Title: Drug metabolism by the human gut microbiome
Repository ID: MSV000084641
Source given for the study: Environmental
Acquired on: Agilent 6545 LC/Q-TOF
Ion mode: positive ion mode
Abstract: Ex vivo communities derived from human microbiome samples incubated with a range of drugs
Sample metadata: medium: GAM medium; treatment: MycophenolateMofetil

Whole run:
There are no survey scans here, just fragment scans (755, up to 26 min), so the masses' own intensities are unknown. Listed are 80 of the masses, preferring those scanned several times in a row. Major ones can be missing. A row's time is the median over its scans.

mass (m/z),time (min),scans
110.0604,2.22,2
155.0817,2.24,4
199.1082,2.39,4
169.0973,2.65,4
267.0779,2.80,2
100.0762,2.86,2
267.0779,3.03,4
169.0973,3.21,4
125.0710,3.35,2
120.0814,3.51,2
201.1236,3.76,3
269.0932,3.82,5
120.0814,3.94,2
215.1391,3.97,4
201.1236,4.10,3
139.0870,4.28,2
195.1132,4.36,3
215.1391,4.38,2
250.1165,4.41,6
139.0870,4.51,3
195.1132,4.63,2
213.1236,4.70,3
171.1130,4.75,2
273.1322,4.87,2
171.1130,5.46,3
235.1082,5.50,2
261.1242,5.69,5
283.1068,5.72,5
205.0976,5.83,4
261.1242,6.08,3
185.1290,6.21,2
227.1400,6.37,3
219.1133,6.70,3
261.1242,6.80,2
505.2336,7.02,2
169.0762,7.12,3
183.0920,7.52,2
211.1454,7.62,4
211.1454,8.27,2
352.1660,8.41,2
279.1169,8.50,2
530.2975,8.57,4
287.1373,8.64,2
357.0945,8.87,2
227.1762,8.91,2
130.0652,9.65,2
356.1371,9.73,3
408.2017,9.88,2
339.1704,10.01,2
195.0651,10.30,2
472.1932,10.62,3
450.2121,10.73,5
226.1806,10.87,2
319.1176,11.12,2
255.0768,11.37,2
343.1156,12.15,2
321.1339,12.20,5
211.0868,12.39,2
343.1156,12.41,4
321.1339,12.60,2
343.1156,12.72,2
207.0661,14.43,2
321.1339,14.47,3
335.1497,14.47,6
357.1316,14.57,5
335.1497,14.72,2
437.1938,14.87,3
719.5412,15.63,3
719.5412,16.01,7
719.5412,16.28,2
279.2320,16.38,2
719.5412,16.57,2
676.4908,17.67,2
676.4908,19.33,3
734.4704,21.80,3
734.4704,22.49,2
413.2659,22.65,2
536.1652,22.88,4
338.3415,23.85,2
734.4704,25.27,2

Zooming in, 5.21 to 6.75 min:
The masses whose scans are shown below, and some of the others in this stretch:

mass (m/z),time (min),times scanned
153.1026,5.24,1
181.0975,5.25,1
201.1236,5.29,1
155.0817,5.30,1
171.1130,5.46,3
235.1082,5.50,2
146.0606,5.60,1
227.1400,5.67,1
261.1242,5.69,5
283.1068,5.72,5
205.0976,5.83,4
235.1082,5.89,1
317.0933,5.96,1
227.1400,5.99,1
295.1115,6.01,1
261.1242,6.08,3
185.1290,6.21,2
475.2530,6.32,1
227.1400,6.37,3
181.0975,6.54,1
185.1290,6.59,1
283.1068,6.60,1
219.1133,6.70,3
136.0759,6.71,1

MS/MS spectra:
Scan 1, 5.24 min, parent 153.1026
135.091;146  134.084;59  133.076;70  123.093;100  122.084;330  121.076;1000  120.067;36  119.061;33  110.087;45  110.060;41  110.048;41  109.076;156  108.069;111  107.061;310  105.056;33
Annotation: Likely formula C8H12N2O ([M+H]+, ion C8H13N2O+). Confidence 0.97.
Peak formulas, by exact mass:
  135.091 C8H11N2+ loss of H2O
  123.093 C7H11N2+ loss of CH2O
  122.084 C7H10N2+•
  121.076 C7H9N2+ loss of CH4O
  110.060 C6H8NO+ loss of C2H5N
  109.076 C6H9N2+ loss of C2H4O
  108.069 C6H8N2+•
  107.061 C6H7N2+ loss of C2H6O
Chance of each structure for C8H12N2O [M+H]+:
  2-(3,6-dimethylpyrazin-2-yl)ethanol, Cc1cnc(C)c(CCO)n1 (13%)
  Cc1cnc(CCO)c(C)n1 (in silico) (4%)
  not listed (83%)

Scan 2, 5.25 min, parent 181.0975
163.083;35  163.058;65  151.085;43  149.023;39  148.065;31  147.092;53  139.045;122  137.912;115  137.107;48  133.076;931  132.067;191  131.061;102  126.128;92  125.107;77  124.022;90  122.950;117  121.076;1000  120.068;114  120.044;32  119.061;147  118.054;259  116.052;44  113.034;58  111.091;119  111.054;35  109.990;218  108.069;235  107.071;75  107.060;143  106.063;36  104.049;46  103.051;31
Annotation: Composition C9H13N2O2+; not identified further. Confidence 0.97.
Peak formulas, by exact mass:
  137.107 C8H13N2+ loss of CO2
  133.076 C8H9N2+ loss of CH4O2
  131.061 C8H7N2+
  125.107 C7H13N2+ loss of C2O2
  121.076 C7H9N2+ loss of C2H4O2
  120.068 C7H8N2+•
  119.061 C7H7N2+ loss of C2H6O2
  113.034 C4H5N2O2+ loss of C5H8
  111.091 C6H11N2+ loss of C3H2O2
  107.060 C6H7N2+ loss of C3H6O2

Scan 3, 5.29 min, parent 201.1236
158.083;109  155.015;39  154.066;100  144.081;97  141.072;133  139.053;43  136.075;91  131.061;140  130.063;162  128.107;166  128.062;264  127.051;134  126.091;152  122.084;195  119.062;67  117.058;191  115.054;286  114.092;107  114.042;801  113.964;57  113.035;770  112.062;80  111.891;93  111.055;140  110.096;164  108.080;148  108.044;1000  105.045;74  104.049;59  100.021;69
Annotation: Ion formula probably C9H17N2O3+. Confidence 0.83.
Peak formulas, by exact mass:
  136.075 C8H10NO+
  131.061 C8H7N2+
  128.107 C7H14NO+ loss of C2H3NO2
  127.051 C5H7N2O2+ loss of C4H10O
  126.091 C7H12NO+ loss of C2H5NO2
  122.084 C7H10N2+•
  117.058 C8H7N+•
  114.092 C6H12NO+ loss of C3H5NO2
  113.035 C4H5N2O2+ loss of C5H12O
  111.055 C5H7N2O+ loss of C4H10O2
  110.096 C7H12N+ loss of C2H5NO3
  108.080 C7H10N+ loss of C2H7NO3
  108.044 C6H6NO+
  105.045 C6H5N2+
  104.049 C7H6N+

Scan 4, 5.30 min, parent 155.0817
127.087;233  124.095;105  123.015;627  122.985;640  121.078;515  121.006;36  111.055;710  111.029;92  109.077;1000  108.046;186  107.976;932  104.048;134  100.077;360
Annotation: Losses from the precursor: CO to 127.087, CH2O2 to 109.077. By mass alone: 111.055 C5H7N2O+. No confident formula. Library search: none.

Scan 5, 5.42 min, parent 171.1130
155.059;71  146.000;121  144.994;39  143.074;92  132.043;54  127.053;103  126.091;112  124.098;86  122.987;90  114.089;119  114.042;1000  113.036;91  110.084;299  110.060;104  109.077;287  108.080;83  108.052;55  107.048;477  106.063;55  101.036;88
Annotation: Likely formula C8H14N2O2 ([M+H]+, ion C8H15N2O2+). Confidence 0.90.
Peak formulas, by exact mass:
  126.091 C7H12NO+ loss of CH3NO
  110.060 C6H8NO+ loss of C2H7NO
  108.080 C7H10N+ loss of CH5NO2
  107.048 C7H7O+
Chance of each structure:
  Dopamine, NCCc1ccc(O)c(O)c1 as [M+NH4]+ (7%)
  2,4-diethoxy-5-methyl-1H-imidazole, CCOc1nc(OCC)c(C)[nH]1 as [M+H]+ (3%)
  not listed (90%)

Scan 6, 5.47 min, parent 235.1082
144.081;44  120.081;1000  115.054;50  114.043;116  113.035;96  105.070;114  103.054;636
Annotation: Likely formula C12H14N2O3 ([M+H]+, ion C12H15N2O3+). Confidence 0.99.
Peak formulas, by exact mass:
  144.081 C10H10N+ loss of C2H5NO3
  120.081 C8H10N+
  115.054 C9H7+
  113.035 C4H5N2O2+
  105.070 C8H9+
  103.054 C8H7+
Chance of each structure for C12H14N2O3 [M+H]+:
  CYCLO(-PHE-SER), O=C1NC(Cc2ccccc2)C(=O)NC1CO (41%)
  6-benzyl-3-hydroxy-3-methylpiperazine-2,5-dione, CC1(O)NC(=O)C(Cc2ccccc2)NC1=O (6%)
  NC(CO)C1=NC(Cc2ccccc2)C(=O)O1 (in silico) (3%)
  not listed (50%)

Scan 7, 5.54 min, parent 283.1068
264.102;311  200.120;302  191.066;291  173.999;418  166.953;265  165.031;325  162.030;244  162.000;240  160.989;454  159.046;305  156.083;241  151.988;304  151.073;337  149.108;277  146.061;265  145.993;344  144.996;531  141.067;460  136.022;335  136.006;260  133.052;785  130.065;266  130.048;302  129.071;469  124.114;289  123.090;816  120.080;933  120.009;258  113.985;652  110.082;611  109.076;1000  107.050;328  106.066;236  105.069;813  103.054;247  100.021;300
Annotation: By mass alone: 149.108 C9H13N2+, 130.065 C9H8N+, 120.080 C8H10N+, 109.076 C6H9N2+, 107.050 C7H7O+, 103.054 C8H7+. Commonly read as 130.065 (indole methylene), 120.080 (phenylalanine immonium), though other structures fit. No confident formula. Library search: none.

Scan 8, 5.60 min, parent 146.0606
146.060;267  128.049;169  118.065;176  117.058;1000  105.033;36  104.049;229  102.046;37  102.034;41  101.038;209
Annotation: Composition C9H8NO+; not identified further. Confidence 1.00.
Peak formulas, by exact mass:
  146.060 precursor
  128.049 C9H6N+ loss of H2O
  118.065 C8H8N+ loss of CO
  117.058 C8H7N+•
  104.049 C7H6N+ loss of C2H2O
  102.034 C7H4N+ loss of C2H4O
  101.038 C8H5+ loss of CH3NO

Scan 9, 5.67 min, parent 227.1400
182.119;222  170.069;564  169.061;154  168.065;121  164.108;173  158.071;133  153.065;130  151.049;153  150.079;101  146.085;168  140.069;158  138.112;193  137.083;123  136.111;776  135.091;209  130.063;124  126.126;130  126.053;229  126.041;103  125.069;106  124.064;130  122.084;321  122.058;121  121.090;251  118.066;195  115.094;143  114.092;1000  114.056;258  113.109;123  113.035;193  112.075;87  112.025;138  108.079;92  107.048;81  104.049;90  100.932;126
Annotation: Losses from the precursor: CH3NO to 182.119. By mass alone: 169.061 C7H9N2O3+, 158.071 C9H8N3+, 135.091 C8H11N2+, 112.075 C6H10NO+. No confident formula. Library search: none.

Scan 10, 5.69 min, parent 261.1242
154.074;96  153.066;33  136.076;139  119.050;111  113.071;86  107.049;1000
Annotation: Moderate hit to cyclo(tyrosyl-prolyl), O=C1NC(Cc2ccc(O)cc2)C(=O)N2CCCC12; C14H16N2O3 as [M+H]+. The formula is firmer than the structure.
Peak formulas, by exact mass:
  153.066 C7H9N2O2+
  136.076 C8H10NO+
  119.050 C8H7O+
  113.071 C5H9N2O+
  107.049 C7H7O+

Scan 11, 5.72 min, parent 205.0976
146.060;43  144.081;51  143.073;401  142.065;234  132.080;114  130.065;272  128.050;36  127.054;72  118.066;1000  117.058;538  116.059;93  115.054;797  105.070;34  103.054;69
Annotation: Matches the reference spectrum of Tryptophan. Formula C11H12N2O2, ion [M+H]+, structure NC(Cc1c[nH]c2ccccc12)C(=O)O. Isomers are not excluded.
Peak formulas, by exact mass:
  146.060 C9H8NO+ loss of C2H5NO
  144.081 C10H10N+ loss of CH3NO2
  143.073 C10H9N+•
  142.065 C10H8N+ loss of CH5NO2
  132.080 C9H10N+ loss of C2H3NO2
  130.065 C9H8N+ indolylmethyl (quinolinium)
  128.050 C9H6N+ loss of C2H7NO2
  127.054 C10H7+ loss of CH6N2O2
  118.066 C8H8N+ loss of C3H5NO2
  117.058 C8H7N+•
  115.054 C9H7+ loss of C2H6N2O2
  105.070 C8H9+
  103.054 C8H7+

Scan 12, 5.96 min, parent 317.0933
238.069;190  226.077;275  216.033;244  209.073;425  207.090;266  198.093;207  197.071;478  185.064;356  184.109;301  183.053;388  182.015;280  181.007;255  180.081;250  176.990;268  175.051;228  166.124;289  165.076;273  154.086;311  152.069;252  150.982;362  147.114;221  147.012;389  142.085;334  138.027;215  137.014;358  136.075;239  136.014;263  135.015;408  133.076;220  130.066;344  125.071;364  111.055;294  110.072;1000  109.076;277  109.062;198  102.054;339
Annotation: Likely formula C14H18N2O3S ([M+Na]+, ion C14H18N2NaO3S+). Confidence 0.91. Likely class: Carboxylic acids and derivatives. Another ion of the same compound would help confirm this.
Peak formulas, by exact mass:
  226.077 C10H14N2O2S+•
  216.033 C9H9N2NaOS+•
  207.090 C12H12N2Na+
  197.071 C12H9N2O+
  184.109 C11H15NNa+
  183.053 C9H8N2NaO+
  182.015 C7H6N2O2S+•
  181.007 C7H5N2O2S+
  154.086 C8H12NO2+
  152.069 C6H11NNaO2+
  150.982 C5H4NaO2S+
  147.012 C6H6NNaS+•
  137.014 C4H6N2NaS+
  136.075 C8H10NO+
  133.076 C8H9N2+
  125.071 C6H9N2O+
  111.055 C5H7N2O+
  109.076 C6H9N2+
  102.054 C4H8NO2+

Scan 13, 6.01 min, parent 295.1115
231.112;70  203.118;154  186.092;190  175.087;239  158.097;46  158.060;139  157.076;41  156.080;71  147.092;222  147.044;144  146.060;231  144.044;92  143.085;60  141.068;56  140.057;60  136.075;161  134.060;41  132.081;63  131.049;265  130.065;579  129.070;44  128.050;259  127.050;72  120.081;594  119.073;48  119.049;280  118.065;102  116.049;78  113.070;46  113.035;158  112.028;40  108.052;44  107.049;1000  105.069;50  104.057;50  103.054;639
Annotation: Comes out with scan 12, and together they fit one molecule, C14H18N2O3S, as [M+Na]+ there and [M+H]+ here. The ion is then C14H19N2O3S+.
Peak formulas, by exact mass:
  231.112 C13H15N2O2+ loss of CH4OS
  203.118 C12H15N2O+ loss of C2H4O2S
  186.092 C12H12NO+
  175.087 C10H11N2O+
  158.097 C11H12N+
  158.060 C10H8NO+
  157.076 C10H9N2+
  156.080 C11H10N+
  147.092 C9H11N2+
  147.044 C9H7O2+
  146.060 C9H8NO+
  144.044 C9H6NO+
  143.085 C11H11+
  136.075 C8H10NO+
  134.060 C8H8NO+
  132.081 C9H10N+
  131.049 C9H7O+
  130.065 C9H8N+
  129.070 C10H9+
  128.050 C9H6N+
  127.050 C5H7N2O2+
  120.081 C8H10N+
  119.049 C8H7O+
  118.065 C8H8N+
  116.049 C8H6N+
  113.070 C5H9N2O+
  113.035 C4H5N2O2+
  107.049 C7H7O+
  105.069 C8H9+
  103.054 C8H7+

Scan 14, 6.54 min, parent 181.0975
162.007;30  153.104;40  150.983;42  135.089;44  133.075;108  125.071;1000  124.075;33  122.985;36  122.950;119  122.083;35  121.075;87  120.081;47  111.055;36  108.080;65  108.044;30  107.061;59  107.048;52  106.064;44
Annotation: Composition C9H13N2O2+; not identified further. Confidence 0.99.
Peak formulas, by exact mass:
  133.075 C8H9N2+ loss of CH4O2
  125.071 C6H9N2O+ loss of C3H4O
  121.075 C7H9N2+ loss of C2H4O2
  120.081 C8H10N+ loss of CH3NO2
  108.080 C7H10N+ loss of C2H3NO2
  107.061 C6H7N2+ loss of C3H6O2

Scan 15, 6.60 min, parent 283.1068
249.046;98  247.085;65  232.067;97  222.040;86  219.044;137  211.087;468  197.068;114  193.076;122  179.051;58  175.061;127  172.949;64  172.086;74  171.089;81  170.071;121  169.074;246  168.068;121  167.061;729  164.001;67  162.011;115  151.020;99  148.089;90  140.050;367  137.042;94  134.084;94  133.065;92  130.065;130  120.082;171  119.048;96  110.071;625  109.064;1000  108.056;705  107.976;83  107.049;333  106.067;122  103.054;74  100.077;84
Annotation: By mass alone: 130.065 C9H8N+, 110.071 C5H8N3+, 108.056 C5H6N3+, 107.049 C7H7O+, 103.054 C8H7+. Commonly read as 110.071 (histidine immonium), though other structures fit. No confident formula. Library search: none.

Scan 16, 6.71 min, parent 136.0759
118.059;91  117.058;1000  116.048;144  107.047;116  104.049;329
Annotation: Ion formula probably C8H10NO+. Possibly formed in the source. Confidence 0.88.
Peak formulas, by exact mass:
  117.058 C8H7N+•
  104.049 C7H6N+ loss of CH4O

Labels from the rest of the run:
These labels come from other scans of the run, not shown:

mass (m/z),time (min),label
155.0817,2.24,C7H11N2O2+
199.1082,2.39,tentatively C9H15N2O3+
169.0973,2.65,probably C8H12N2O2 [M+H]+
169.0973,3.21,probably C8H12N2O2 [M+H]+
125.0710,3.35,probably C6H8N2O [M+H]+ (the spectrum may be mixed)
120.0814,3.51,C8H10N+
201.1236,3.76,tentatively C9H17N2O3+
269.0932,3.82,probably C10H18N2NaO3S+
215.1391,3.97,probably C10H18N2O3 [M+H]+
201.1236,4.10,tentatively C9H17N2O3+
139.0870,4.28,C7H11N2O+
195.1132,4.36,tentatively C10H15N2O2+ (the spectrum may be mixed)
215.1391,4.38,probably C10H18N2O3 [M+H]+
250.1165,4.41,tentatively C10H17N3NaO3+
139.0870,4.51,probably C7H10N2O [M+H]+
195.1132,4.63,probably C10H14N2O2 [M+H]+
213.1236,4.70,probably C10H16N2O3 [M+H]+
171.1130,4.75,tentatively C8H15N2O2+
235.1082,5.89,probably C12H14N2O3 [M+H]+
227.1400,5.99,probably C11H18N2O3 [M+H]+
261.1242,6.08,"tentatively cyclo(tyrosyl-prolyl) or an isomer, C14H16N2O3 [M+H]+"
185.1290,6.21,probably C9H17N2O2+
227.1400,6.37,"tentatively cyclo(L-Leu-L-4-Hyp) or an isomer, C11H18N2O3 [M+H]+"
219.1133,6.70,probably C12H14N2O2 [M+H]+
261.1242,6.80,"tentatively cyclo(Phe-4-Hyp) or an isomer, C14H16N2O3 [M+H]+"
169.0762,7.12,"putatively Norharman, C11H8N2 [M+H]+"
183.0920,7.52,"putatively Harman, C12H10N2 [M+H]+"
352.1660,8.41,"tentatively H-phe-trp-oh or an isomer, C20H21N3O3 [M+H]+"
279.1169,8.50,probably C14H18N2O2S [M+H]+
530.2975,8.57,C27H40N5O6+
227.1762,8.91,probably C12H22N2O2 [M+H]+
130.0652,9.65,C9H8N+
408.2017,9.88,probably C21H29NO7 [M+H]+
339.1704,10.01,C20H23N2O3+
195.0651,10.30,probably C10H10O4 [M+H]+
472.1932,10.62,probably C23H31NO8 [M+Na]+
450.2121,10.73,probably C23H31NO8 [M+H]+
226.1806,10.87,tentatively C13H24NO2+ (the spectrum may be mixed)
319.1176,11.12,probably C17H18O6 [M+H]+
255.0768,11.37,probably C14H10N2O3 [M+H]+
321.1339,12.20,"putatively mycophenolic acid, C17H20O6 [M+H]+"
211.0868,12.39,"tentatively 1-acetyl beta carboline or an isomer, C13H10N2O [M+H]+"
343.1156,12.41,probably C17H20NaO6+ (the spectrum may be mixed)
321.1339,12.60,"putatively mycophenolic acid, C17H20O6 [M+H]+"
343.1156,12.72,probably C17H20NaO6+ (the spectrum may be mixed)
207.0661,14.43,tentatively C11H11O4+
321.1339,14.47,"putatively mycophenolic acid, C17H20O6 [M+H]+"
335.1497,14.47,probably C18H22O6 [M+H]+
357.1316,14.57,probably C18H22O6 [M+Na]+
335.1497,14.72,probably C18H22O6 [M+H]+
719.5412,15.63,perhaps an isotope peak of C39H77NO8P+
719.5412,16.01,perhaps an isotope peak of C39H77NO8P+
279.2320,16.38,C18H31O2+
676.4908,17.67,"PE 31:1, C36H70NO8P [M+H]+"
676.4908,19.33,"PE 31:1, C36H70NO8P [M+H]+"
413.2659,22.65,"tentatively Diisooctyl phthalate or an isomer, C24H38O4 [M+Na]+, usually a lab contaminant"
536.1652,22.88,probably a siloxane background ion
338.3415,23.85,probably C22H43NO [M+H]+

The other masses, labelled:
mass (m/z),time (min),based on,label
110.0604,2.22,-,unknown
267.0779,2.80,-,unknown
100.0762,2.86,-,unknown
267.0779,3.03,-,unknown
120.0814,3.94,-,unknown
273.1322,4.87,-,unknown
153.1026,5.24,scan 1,probably C8H12N2O [M+H]+
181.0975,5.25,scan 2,C9H13N2O2+
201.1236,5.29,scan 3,tentatively C9H17N2O3+
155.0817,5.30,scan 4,unknown
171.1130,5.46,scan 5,probably C8H14N2O2 [M+H]+
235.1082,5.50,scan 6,probably C12H14N2O3 [M+H]+
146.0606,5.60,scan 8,C9H8NO+
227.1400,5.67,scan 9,unknown
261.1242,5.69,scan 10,"tentatively cyclo(tyrosyl-prolyl) or an isomer, C14H16N2O3 [M+H]+"
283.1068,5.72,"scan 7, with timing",probably [M+Na]+ of the molecule that gives 261.1242 (tentatively cyclo(tyrosyl-prolyl) or an isomer)
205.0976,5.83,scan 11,"putatively Tryptophan, C11H12N2O2 [M+H]+"
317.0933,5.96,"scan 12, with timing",probably [M+Na]+ of the molecule that gives 295.1115 (C14H18N2O3S)
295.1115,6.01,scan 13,probably C14H18N2O3S [M+H]+
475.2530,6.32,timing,probably [2M+Na]+ of the molecule that gives 227.1400 (tentatively cyclo(L-Leu-L-4-Hyp) or an isomer)
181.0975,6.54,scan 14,C9H13N2O2+
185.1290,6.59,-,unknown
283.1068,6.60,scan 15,unknown
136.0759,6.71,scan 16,tentatively C8H10NO+
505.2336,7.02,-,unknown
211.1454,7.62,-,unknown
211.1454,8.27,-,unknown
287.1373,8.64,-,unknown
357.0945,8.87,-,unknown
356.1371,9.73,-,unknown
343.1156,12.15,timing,probably [M+Na]+ of the molecule that gives 321.1339 (putatively mycophenolic acid)
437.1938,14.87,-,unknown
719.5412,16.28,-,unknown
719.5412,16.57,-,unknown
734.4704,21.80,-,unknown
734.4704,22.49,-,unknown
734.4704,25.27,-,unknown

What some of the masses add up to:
- At 5.69 min, 2 masses probably come from one molecule, tentatively cyclo(tyrosyl-prolyl) or an isomer (C14H16N2O3): 261.1242 [M+H]+ and 283.1068 [M+Na]+.
- At 6.01 min, 2 masses probably come from one molecule, C14H18N2O3S: 295.1115 [M+H]+ and 317.0933 [M+Na]+.
- At 6.37 min, 2 masses probably come from one molecule, tentatively cyclo(L-Leu-L-4-Hyp) or an isomer (C11H18N2O3): 227.1400 [M+H]+ and 475.2530 [2M+Na]+.
- At 12.20 min, 2 masses probably come from one molecule, putatively mycophenolic acid (C17H20O6): 321.1339 [M+H]+ and 343.1156 [M+Na]+.